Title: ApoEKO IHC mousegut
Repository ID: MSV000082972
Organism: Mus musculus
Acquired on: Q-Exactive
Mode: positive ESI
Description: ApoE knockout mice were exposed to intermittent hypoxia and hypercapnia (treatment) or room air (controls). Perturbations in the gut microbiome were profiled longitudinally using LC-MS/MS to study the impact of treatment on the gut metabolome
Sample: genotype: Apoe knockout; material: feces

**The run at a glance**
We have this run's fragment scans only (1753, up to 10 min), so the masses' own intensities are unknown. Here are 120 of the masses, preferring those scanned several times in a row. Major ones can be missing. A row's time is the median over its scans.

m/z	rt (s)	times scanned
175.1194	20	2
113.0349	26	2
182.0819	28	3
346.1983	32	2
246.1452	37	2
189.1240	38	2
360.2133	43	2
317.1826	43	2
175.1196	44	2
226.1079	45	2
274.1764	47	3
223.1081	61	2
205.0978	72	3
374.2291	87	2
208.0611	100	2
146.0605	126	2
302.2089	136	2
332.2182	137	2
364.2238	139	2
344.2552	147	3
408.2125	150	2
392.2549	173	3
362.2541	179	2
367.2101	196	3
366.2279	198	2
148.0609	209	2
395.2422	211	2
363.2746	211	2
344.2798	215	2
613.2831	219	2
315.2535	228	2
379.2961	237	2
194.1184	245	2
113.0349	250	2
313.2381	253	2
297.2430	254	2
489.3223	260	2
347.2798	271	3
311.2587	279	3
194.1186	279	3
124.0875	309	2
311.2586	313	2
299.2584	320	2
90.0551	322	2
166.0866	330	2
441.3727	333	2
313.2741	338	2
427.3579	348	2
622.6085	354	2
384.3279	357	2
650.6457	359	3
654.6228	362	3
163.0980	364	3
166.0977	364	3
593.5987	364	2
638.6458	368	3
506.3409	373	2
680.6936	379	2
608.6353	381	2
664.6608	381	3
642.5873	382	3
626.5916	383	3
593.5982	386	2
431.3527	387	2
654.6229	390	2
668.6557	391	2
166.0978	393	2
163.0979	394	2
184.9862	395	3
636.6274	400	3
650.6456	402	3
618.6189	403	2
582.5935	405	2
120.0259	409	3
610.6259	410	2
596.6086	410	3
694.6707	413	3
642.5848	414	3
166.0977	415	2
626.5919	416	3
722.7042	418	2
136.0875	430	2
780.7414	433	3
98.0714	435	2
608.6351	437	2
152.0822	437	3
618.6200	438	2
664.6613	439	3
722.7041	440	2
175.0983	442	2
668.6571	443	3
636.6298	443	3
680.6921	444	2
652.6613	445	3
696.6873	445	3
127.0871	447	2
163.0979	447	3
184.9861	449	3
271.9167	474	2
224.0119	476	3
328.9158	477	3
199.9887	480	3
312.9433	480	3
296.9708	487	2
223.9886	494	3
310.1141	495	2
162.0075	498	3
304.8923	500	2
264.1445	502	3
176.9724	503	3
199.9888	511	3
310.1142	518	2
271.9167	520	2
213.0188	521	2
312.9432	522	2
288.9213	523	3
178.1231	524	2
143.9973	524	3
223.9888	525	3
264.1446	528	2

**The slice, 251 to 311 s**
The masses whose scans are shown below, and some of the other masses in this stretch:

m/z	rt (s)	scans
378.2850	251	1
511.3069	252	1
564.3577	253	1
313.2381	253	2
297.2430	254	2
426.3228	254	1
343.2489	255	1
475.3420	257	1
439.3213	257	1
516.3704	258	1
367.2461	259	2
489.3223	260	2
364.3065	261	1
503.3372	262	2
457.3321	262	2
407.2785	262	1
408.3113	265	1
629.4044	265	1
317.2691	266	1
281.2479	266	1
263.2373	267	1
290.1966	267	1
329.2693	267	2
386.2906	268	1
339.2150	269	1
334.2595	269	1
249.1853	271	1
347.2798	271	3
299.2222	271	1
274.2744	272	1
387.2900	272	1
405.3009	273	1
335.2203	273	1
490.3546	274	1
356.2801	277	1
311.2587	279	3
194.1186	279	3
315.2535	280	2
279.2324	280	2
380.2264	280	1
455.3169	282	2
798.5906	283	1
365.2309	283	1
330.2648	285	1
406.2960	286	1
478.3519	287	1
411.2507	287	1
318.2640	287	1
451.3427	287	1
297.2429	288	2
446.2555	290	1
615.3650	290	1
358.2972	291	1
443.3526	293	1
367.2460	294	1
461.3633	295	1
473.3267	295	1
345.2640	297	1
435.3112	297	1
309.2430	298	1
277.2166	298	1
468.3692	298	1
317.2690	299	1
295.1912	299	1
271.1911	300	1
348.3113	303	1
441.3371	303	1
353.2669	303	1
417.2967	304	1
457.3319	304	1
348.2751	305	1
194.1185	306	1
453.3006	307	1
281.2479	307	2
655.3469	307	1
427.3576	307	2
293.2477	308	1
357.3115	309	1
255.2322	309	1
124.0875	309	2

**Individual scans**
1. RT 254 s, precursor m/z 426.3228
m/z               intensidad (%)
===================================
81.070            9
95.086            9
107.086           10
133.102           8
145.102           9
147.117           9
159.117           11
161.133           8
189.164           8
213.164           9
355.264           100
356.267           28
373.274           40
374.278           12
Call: The ion is C24H44NO5+. Estimated probability 1.00.
Peak assignments: 373.274: C24H37O3+ | 355.264: C24H35O2+ | 213.164: C16H21+ | 189.164: C14H21+ | 161.133: C12H17+ | 159.117: C12H15+ | 147.117: C11H15+ | 145.102: C11H13+ | 133.102: C10H13+ | 107.086: C8H11+ | 95.086: C7H11+ | 81.070: C6H9+

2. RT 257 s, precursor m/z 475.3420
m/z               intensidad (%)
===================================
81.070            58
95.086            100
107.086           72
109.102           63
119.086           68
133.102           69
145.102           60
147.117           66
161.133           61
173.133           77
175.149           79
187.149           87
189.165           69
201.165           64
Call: The ion is C29H47O5+. Estimated probability 1.00.
Peak assignments: 201.165: C15H21+ | 189.165: C14H21+ | 187.149: C14H19+ | 175.149: C13H19+ | 173.133: C13H17+ | 161.133: C12H17+ | 147.117: C11H15+ | 145.102: C11H13+ | 133.102: C10H13+ | 119.086: C9H11+ | 109.102: C8H13+ | 107.086: C8H11+ | 95.086: C7H11+ | 81.070: C6H9+

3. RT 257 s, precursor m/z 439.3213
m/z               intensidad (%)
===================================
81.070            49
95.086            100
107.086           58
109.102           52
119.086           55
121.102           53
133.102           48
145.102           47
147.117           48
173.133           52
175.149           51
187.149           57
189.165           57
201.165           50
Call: The ion is C29H43O3+. Estimated probability 0.99.
Peak assignments: 201.165: C15H21+ | 189.165: C14H21+ | 187.149: C14H19+ | 175.149: C13H19+ | 173.133: C13H17+ | 147.117: C11H15+ | 145.102: C11H13+ | 133.102: C10H13+ | 121.102: C9H13+ | 119.086: C9H11+ | 109.102: C8H13+ | 107.086: C8H11+ | 95.086: C7H11+ | 81.070: C6H9+

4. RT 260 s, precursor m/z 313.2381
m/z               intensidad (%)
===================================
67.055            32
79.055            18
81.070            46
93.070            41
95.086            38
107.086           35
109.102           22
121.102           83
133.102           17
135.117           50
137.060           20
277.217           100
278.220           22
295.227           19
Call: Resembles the [M+H-H2O]+ spectrum of FA 18:2;O3 (m/z 311.2217); the precursor differs by +H2. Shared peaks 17, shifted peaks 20. That gives C18H33O4+. Suggests two more hydrogens (a reduced form). The formula is firmer than the structure.
Peak assignments: 295.227: C18H31O3+ | 277.217: C18H29O2+ | 135.117: C10H15+ | 133.102: C10H13+ | 121.102: C9H13+ | 109.102: C8H13+ | 107.086: C8H11+ | 95.086: C7H11+ | 93.070: C7H9+ | 81.070: C6H9+ | 79.055: C6H7+ | 67.055: C5H7+

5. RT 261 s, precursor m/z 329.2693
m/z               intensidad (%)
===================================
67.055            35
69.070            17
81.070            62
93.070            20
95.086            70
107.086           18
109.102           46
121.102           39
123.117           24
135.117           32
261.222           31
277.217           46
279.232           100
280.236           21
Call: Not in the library, but it fragments like 8-hydroxy-8-(3-octyloxiran-2-yl)octanoic acid (CCCCCCCCC1OC1C(O)CCCCCCC(=O)O) offset by +14.0157 = +CH2. 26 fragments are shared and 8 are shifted. Ion C19H37O4+, neutral C19H36O4. Treat the relationship as a lead only.
Peak assignments: 279.232: C18H31O2+ | 261.222: C18H29O+ | 135.117: C10H15+ | 123.117: C9H15+ | 121.102: C9H13+ | 109.102: C8H13+ | 107.086: C8H11+ | 95.086: C7H11+ | 93.070: C7H9+ | 81.070: C6H9+

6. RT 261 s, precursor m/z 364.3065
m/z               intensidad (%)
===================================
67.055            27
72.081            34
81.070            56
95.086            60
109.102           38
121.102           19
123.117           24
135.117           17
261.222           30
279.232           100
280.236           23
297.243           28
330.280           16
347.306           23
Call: The ion is C19H42NO5+. Estimated probability 1.00. Likely class: Fatty Acyls.
Peak assignments: 297.243: C18H33O3+ | 279.232: C18H31O2+ | 261.222: C18H29O+ | 135.117: C10H15+ | 123.117: C9H15+ | 121.102: C9H13+ | 109.102: C8H13+ | 95.086: C7H11+ | 81.070: C6H9+ | 67.055: C5H7+

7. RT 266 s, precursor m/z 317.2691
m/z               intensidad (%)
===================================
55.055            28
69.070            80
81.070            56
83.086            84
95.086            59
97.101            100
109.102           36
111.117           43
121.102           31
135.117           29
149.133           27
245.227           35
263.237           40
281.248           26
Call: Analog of 8-hydroxy-8-(3-octyloxiran-2-yl)octanoic acid (CCCCCCCCC1OC1C(O)CCCCCCC(=O)O); mass difference +2.0157, +H2. (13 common, 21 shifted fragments) So [M+H]+ of C18H36O4. The scaffold is a hypothesis.
Peak assignments: 281.248: C18H33O2+ | 263.237: C18H31O+ | 245.227: C18H29+ | 149.133: C11H17+ | 135.117: C10H15+ | 121.102: C9H13+ | 111.117: C8H15+ | 109.102: C8H13+ | 97.101: C7H13+ | 95.086: C7H11+ | 83.086: C6H11+ | 81.070: C6H9+

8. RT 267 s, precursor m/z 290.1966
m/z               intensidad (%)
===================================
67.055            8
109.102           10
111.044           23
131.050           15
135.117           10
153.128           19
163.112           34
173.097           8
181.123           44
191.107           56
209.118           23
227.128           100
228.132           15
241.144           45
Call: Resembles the [M+NH4]+ spectrum of 4-Oxododecanedioic acid (O=C(O)CCCCCCCC(=O)CCC(=O)O, m/z 262.1649); the precursor differs by +C2H4. 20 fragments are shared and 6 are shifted. That gives C14H24O5 ([M+NH4]+). The scaffold is a hypothesis.
Peak assignments: 227.128: C12H19O4+ | 209.118: C12H17O3+ | 191.107: C12H15O2+ | 181.123: C11H17O2+ | 173.097: C12H13O+ | 163.112: C11H15O+ | 153.128: C10H17O+ | 135.117: C10H15+ | 111.044: C6H7O2+ | 109.102: C8H13+

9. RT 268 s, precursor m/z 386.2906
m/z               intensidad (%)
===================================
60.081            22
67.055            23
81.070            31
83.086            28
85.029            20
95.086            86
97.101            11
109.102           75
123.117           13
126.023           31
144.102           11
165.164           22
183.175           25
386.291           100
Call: The ion is C21H40NO5+. Estimated probability 1.00.
Peak assignments: 386.291: C21H40NO5+ (precursor) | 183.175: C12H23O+ | 165.164: C12H21+ | 144.102: C7H14NO2+ | 123.117: C9H15+ | 109.102: C8H13+ | 97.101: C7H13+ | 95.086: C7H11+ | 85.029: C4H5O2+ | 83.086: C6H11+ | 81.070: C6H9+ | 67.055: C5H7+ | 60.081: C3H10N+

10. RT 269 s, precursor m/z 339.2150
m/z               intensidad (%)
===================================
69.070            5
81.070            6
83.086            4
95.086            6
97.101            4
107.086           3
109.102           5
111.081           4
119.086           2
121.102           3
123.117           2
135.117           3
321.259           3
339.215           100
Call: Ion C17H32NaO5+, likely [M+Na]+ of C17H32O5; structure open. This ion alone may not settle the call. Estimated probability 0.92.
Peak assignments: 339.215: C17H32NaO5+ (precursor) | 135.117: C10H15+ | 123.117: C9H15+ | 121.102: C9H13+ | 119.086: C9H11+ | 111.081: C7H11O+ | 109.102: C8H13+ | 107.086: C8H11+ | 97.101: C7H13+ | 95.086: C7H11+ | 83.086: C6H11+ | 81.070: C6H9+ | 69.070: C5H9+

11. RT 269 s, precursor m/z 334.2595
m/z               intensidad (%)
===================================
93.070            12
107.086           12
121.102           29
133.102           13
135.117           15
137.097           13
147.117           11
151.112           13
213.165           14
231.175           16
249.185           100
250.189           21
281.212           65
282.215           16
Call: Comes out with scan 10, and together they fit one molecule, C17H32O5, as [M+Na]+ there and [M+NH4]+ here. The ion is then C17H36NO5+.
Peak assignments: 281.212: C17H29O3+ | 249.185: C16H25O2+ | 231.175: C16H23O+ | 151.112: C10H15O+ | 147.117: C11H15+ | 137.097: C9H13O+ | 135.117: C10H15+ | 133.102: C10H13+ | 121.102: C9H13+ | 107.086: C8H11+ | 93.070: C7H9+

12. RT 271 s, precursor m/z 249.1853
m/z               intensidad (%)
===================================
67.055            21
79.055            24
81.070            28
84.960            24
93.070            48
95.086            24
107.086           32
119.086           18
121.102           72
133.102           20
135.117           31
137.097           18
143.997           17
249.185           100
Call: The ion is C16H25O2+. Estimated probability 1.00.
Peak assignments: 249.185: C16H25O2+ (precursor) | 137.097: C9H13O+ | 135.117: C10H15+ | 133.102: C10H13+ | 121.102: C9H13+ | 119.086: C9H11+ | 107.086: C8H11+ | 95.086: C7H11+ | 93.070: C7H9+ | 81.070: C6H9+ | 79.055: C6H7+ | 67.055: C5H7+

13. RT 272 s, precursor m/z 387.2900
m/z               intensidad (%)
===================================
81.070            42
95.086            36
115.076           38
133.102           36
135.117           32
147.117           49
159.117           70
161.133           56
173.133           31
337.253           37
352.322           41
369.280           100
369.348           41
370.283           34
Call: The ion is C25H39O3+. Estimated probability 1.00.
Peak assignments: 369.280: C25H37O2+ | 337.253: C24H33O+ | 173.133: C13H17+ | 161.133: C12H17+ | 159.117: C12H15+ | 147.117: C11H15+ | 135.117: C10H15+ | 133.102: C10H13+ | 115.076: C6H11O2+ | 95.086: C7H11+ | 81.070: C6H9+

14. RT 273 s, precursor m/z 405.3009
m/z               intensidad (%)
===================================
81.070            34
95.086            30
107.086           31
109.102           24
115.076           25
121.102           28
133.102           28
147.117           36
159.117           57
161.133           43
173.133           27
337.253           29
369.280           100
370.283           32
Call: Formula only (level 4): ion C25H41O4+; adduct uncertain.
Peak assignments: 369.280: C25H37O2+ | 337.253: C24H33O+ | 173.133: C13H17+ | 161.133: C12H17+ | 159.117: C12H15+ | 147.117: C11H15+ | 133.102: C10H13+ | 121.102: C9H13+ | 115.076: C6H11O2+ | 109.102: C8H13+ | 107.086: C8H11+ | 95.086: C7H11+ | 81.070: C6H9+

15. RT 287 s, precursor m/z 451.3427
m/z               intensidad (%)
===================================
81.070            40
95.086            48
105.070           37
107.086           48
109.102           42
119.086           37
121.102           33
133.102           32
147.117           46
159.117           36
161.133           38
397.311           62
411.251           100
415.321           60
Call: The ion is C27H47O5+. Estimated probability 1.00. Likely class: Steroids and steroid derivatives.
Peak assignments: 415.321: C27H43O3+ | 397.311: C27H41O2+ | 161.133: C12H17+ | 159.117: C12H15+ | 147.117: C11H15+ | 133.102: C10H13+ | 121.102: C9H13+ | 119.086: C9H11+ | 109.102: C8H13+ | 107.086: C8H11+ | 105.070: C8H9+ | 95.086: C7H11+ | 81.070: C6H9+

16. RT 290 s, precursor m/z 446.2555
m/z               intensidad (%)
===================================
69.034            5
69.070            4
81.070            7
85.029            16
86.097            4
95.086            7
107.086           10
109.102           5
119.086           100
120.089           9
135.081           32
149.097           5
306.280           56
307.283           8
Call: Tentative composition C25H36NO6+. A better scan would help confirm this. Estimated probability 0.70.
Possible structures for C25H32O6 [M+NH4]+ (probability): Cc1ccc(C2OC(C(O)CO)C3OC(c4ccc(C)c(C)c4)OC(C)C3O2)cc1C (8%) | Cc1ccc(C2OC3COC(c4ccc(C(C)C)cc4)OC3C(C(O)CO)O2)cc1C (6%) | Cc1ccc(C2OCC3OC(c4ccc(C(C)C)cc4)OC(C(O)CO)C3O2)cc1C (3%) | other (83%)
Peak assignments: 149.097: C10H13O+ | 135.081: C9H11O+ | 119.086: C9H11+ | 109.102: C8H13+ | 107.086: C8H11+ | 95.086: C7H11+ | 85.029: C4H5O2+ | 81.070: C6H9+ | 69.070: C5H9+ | 69.034: C4H5O+

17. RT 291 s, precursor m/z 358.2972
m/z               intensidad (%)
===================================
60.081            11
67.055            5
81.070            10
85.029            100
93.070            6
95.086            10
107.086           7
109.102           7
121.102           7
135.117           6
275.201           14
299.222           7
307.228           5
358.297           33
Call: Level 3: CAR 13:0 | C20H39NO4 | [M+H]+.
Peak assignments: 358.297: C20H40NO4+ (precursor) | 299.222: C17H31O4+ | 135.117: C10H15+ | 121.102: C9H13+ | 109.102: C8H13+ | 107.086: C8H11+ | 95.086: C7H11+ | 93.070: C7H9+ | 85.029: C4H5O2+ | 81.070: C6H9+ | 67.055: C5H7+ | 60.081: C3H10N+

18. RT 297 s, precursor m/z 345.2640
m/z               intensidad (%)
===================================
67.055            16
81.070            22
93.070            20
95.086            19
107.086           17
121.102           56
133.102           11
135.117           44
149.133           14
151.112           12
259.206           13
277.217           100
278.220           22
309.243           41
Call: A weak lead: FA 18:1;O3 methyl ester, C19H36O5, [M+H]+. Estimated probability 0.52.
Peak assignments: 309.243: C19H33O3+ | 277.217: C18H29O2+ | 259.206: C18H27O+ | 151.112: C10H15O+ | 149.133: C11H17+ | 135.117: C10H15+ | 133.102: C10H13+ | 121.102: C9H13+ | 107.086: C8H11+ | 95.086: C7H11+ | 93.070: C7H9+ | 81.070: C6H9+ | 67.055: C5H7+

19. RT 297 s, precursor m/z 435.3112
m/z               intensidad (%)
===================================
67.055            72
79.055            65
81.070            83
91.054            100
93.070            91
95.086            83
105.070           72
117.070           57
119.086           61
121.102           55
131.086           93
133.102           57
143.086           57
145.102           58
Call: Formula only (level 4): ion C26H43O5+; adduct uncertain.
Peak assignments: 145.102: C11H13+ | 143.086: C11H11+ | 133.102: C10H13+ | 131.086: C10H11+ | 121.102: C9H13+ | 119.086: C9H11+ | 117.070: C9H9+ | 105.070: C8H9+ | 95.086: C7H11+ | 93.070: C7H9+ | 91.054: C7H7+ | 81.070: C6H9+ | 79.055: C6H7+ | 67.055: C5H7+

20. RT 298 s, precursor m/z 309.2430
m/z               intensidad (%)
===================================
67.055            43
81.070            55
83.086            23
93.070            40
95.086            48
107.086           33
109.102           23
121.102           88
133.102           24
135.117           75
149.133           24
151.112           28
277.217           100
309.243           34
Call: Comes out with scan 18, and together they fit one molecule, C19H36O5, as [M+H]+ there and [M+H-2H2O]+ here. That would make the ion C19H33O3+.
Peak assignments: 309.243: C19H33O3+ (precursor) | 277.217: C18H29O2+ | 151.112: C10H15O+ | 149.133: C11H17+ | 135.117: C10H15+ | 133.102: C10H13+ | 121.102: C9H13+ | 109.102: C8H13+ | 107.086: C8H11+ | 95.086: C7H11+ | 93.070: C7H9+ | 83.086: C6H11+ | 81.070: C6H9+ | 67.055: C5H7+

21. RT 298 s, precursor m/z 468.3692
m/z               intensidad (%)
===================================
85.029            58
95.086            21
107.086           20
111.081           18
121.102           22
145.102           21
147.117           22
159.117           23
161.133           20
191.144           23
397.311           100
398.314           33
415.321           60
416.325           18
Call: Lipid: CAR 20:2;O (C27H49NO5, [M+H]+).
Peak assignments: 415.321: C27H43O3+ | 397.311: C27H41O2+ | 191.144: C13H19O+ | 161.133: C12H17+ | 159.117: C12H15+ | 147.117: C11H15+ | 145.102: C11H13+ | 121.102: C9H13+ | 111.081: C7H11O+ | 107.086: C8H11+ | 95.086: C7H11+ | 85.029: C4H5O2+

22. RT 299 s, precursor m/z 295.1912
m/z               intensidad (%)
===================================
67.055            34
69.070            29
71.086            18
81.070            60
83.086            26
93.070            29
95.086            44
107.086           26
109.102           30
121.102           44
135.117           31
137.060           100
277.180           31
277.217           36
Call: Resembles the [M+H-2H2O]+ spectrum of FA 18:2;O3 (m/z 293.2111); the precursor differs by +O -CH2. (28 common, 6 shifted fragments) That gives C17H27O4+. The scaffold is a hypothesis.
Peak assignments: 277.180: C17H25O3+ | 137.060: C8H9O2+ | 135.117: C10H15+ | 121.102: C9H13+ | 109.102: C8H13+ | 107.086: C8H11+ | 95.086: C7H11+ | 93.070: C7H9+ | 83.086: C6H11+ | 81.070: C6H9+ | 69.070: C5H9+ | 67.055: C5H7+

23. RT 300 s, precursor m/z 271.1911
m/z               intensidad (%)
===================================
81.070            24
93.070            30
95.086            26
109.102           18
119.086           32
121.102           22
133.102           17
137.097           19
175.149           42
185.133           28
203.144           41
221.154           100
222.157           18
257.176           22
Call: A weak lead: FA 14:2;O2 methyl ester, C15H26O4, [M+H]+. Estimated probability 0.52.
Peak assignments: 257.176: C14H25O4+ | 221.154: C14H21O2+ | 203.144: C14H19O+ | 185.133: C14H17+ | 175.149: C13H19+ | 137.097: C9H13O+ | 133.102: C10H13+ | 121.102: C9H13+ | 119.086: C9H11+ | 109.102: C8H13+ | 95.086: C7H11+ | 93.070: C7H9+ | 81.070: C6H9+

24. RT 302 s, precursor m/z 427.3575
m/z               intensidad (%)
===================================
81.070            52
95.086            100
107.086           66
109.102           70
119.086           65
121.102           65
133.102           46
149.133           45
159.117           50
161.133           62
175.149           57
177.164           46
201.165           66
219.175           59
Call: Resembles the [M+H-H2O]+ spectrum of 24(S)-hydroxycholesterol (CC(C)C(O)CCC(C)C1CCC2C3CC=C4CC(O)CCC4(C)C3CCC12C, m/z 385.3465); the precursor differs by +C2H2O. (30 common, 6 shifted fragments) Ion formula C29H47O2+. The link is tentative.
Peak assignments: 219.175: C15H23O+ | 201.165: C15H21+ | 177.164: C13H21+ | 175.149: C13H19+ | 161.133: C12H17+ | 159.117: C12H15+ | 149.133: C11H17+ | 133.102: C10H13+ | 121.102: C9H13+ | 119.086: C9H11+ | 109.102: C8H13+ | 107.086: C8H11+ | 95.086: C7H11+ | 81.070: C6H9+

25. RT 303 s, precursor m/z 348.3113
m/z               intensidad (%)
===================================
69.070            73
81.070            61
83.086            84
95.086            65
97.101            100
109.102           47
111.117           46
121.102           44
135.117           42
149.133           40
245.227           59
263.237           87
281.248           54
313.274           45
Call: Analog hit: Neodihydroprotolichesterinic acid | CC1C(=O)OC(CCCCCCCCCC(C)(C)C)C1C(=O)O | [M+NH4]+ | delta +4.0313 | +H4. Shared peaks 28, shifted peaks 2. Ion C19H42NO4+, neutral C19H38O4. The scaffold is a hypothesis.
Peak assignments: 313.274: C19H37O3+ | 281.248: C18H33O2+ | 263.237: C18H31O+ | 245.227: C18H29+ | 149.133: C11H17+ | 135.117: C10H15+ | 121.102: C9H13+ | 111.117: C8H15+ | 109.102: C8H13+ | 97.101: C7H13+ | 95.086: C7H11+ | 83.086: C6H11+ | 81.070: C6H9+ | 69.070: C5H9+

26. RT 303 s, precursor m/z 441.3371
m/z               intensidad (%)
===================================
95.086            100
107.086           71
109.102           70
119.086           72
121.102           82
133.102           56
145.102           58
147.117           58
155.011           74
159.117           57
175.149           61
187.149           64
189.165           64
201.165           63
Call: The ion is C29H45O3+. Estimated probability 1.00.
Peak assignments: 201.165: C15H21+ | 189.165: C14H21+ | 187.149: C14H19+ | 175.149: C13H19+ | 159.117: C12H15+ | 147.117: C11H15+ | 145.102: C11H13+ | 133.102: C10H13+ | 121.102: C9H13+ | 119.086: C9H11+ | 109.102: C8H13+ | 107.086: C8H11+ | 95.086: C7H11+

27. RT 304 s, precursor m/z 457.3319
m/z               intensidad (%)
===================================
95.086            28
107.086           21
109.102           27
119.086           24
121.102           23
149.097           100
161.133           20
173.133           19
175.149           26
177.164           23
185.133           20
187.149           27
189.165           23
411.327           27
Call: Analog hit: Betulonic acid | C=C(C)C1CCC2(C(=O)O)CCC3(C)C(CCC4C5(C)CCC(=O)C(C)(C)C5CCC43C)C12 | [M+H]+ | delta +1.9793 | +O -CH2. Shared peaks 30, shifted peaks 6. Ion C29H45O4+, neutral C29H44O4. Treat the relationship as a lead only.
Peak assignments: 411.327: C28H43O2+ | 189.165: C14H21+ | 187.149: C14H19+ | 185.133: C14H17+ | 177.164: C13H21+ | 175.149: C13H19+ | 173.133: C13H17+ | 161.133: C12H17+ | 149.097: C10H13O+ | 121.102: C9H13+ | 119.086: C9H11+ | 109.102: C8H13+ | 107.086: C8H11+ | 95.086: C7H11+

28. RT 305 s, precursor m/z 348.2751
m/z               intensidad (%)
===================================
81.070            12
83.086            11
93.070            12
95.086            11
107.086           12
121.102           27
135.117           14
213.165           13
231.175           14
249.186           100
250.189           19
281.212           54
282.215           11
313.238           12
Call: Ion C18H38NO5+, likely [M+NH4]+ of C18H34O5; structure open. Estimated probability 0.96.
Possible structures for C18H34O5 [M+NH4]+ (probability): COC(=O)CCCCCCCC(O)CCCCCCC(=O)OC (in silico) (11%) | COC(=O)CCCCCCCCC(O)CCCCCC(=O)OC (in silico) (3%) | other (86%)
Peak assignments: 313.238: C18H33O4+ | 281.212: C17H29O3+ | 249.186: C16H25O2+ | 231.175: C16H23O+ | 135.117: C10H15+ | 121.102: C9H13+ | 107.086: C8H11+ | 95.086: C7H11+ | 93.070: C7H9+ | 83.086: C6H11+ | 81.070: C6H9+

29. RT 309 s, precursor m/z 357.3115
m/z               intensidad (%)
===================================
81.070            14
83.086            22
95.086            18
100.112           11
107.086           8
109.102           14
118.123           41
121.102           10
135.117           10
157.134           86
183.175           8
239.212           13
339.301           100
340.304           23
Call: Ion C20H41N2O3+, likely [M+H]+ of C20H40N2O3; structure open. Estimated probability 0.99.
Peak assignments: 339.301: C20H39N2O2+ | 239.212: C14H27N2O+ | 183.175: C12H23O+ | 157.134: C8H17N2O+ | 135.117: C10H15+ | 121.102: C9H13+ | 118.123: C6H16NO+ | 109.102: C8H13+ | 107.086: C8H11+ | 100.112: C6H14N+ | 95.086: C7H11+ | 83.086: C6H11+ | 81.070: C6H9+

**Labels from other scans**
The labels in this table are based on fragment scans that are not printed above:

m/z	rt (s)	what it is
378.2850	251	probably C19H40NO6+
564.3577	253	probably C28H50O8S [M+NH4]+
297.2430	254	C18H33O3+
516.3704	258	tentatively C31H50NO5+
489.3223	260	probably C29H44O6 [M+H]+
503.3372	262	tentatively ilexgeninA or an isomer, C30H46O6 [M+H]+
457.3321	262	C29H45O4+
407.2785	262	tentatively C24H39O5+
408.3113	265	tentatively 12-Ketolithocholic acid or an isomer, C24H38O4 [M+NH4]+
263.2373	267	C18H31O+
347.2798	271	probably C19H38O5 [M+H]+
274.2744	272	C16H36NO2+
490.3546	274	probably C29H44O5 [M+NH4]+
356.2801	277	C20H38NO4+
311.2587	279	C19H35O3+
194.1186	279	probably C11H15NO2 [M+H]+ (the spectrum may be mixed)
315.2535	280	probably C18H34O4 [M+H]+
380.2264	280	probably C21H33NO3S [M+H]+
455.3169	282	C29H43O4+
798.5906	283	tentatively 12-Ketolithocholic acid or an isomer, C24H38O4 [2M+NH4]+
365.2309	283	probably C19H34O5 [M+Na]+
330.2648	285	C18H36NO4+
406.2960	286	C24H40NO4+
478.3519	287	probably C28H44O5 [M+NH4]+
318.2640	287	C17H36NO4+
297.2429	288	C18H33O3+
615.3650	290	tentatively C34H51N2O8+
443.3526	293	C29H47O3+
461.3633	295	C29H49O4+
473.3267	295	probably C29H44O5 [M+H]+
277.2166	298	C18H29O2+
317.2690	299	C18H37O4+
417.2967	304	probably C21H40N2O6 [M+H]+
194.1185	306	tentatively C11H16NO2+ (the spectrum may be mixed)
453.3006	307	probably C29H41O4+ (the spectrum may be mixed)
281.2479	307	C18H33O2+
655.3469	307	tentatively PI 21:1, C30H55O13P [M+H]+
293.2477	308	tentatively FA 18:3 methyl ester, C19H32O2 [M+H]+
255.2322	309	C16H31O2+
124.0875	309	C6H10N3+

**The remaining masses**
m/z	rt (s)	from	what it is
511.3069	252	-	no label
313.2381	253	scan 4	C18H33O4+
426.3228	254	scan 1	C24H44NO5+
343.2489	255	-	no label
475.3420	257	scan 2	C29H47O5+
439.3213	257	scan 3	C29H43O3+
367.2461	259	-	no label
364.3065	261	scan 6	C19H42NO5+
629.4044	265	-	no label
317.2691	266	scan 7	probably C18H36O4 [M+H]+
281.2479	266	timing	probably [M+H-2H2O]+ of the molecule that gives 317.2691 (C18H36O4)
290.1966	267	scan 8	probably C14H24O5 [M+NH4]+
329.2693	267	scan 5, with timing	probably [M+H-H2O]+ of the molecule that gives 347.2798 (C19H38O5)
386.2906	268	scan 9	C21H40NO5+
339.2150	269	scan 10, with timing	probably [M+Na]+ of the molecule that gives 334.2595 (C17H32O5)
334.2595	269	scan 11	probably C17H32O5 [M+NH4]+
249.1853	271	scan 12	C16H25O2+
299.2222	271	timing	probably [M+H-H2O]+ of the molecule that gives 334.2595 (C17H32O5)
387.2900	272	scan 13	C25H39O3+
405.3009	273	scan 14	C25H41O4+
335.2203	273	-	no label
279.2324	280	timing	probably [M+H-2H2O]+ of the molecule that gives 315.2535 (C18H34O4)
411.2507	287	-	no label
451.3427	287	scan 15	C27H47O5+
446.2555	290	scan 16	tentatively C25H36NO6+
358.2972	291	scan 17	CAR 13:0, C20H39NO4 [M+H]+
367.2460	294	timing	probably [M+Na]+ of the molecule that gives 345.2640 (tentatively FA 18:1;O3 methyl ester)
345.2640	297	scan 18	tentatively FA 18:1;O3 methyl ester, C19H36O5 [M+H]+
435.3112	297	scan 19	C26H43O5+
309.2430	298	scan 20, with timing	probably [M+H-2H2O]+ of the molecule that gives 345.2640 (tentatively FA 18:1;O3 methyl ester)
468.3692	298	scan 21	CAR 20:2;O, C27H49NO5 [M+H]+
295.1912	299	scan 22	C17H27O4+
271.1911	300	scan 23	tentatively FA 14:2;O2 methyl ester, C15H26O4 [M+H]+
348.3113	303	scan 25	probably C19H38O4 [M+NH4]+
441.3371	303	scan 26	C29H45O3+
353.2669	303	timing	probably [M+Na]+ of the molecule that gives 348.3113 (C19H38O4)
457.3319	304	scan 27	probably C29H44O4 [M+H]+
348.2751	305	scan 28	probably C18H34O5 [M+NH4]+
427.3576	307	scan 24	C29H47O2+
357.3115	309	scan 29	probably C20H40N2O3 [M+H]+

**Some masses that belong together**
- At 266 s, 2 masses probably come from one molecule, C18H36O4: 317.2691 [M+H]+ and 281.2479 [M+H-2H2O]+.
- At 269 s, 3 masses probably come from one molecule, C17H32O5: 334.2595 [M+NH4]+, 339.2150 [M+Na]+ and 299.2222 [M+H-H2O]+.
- At 271 s, 2 masses probably come from one molecule, C19H38O5: 347.2798 [M+H]+ and 329.2693 [M+H-H2O]+.
- At 280 s, 2 masses probably come from one molecule, C18H34O4: 315.2535 [M+H]+ and 279.2324 [M+H-2H2O]+.
- At 297 s, 3 masses probably come from one molecule, tentatively FA 18:1;O3 methyl ester (C19H36O5): 345.2640 [M+H]+, 367.2460 [M+Na]+ and 309.2430 [M+H-2H2O]+.
- At 303 s, 2 masses probably come from one molecule, C19H38O4: 348.3113 [M+NH4]+ and 353.2669 [M+Na]+.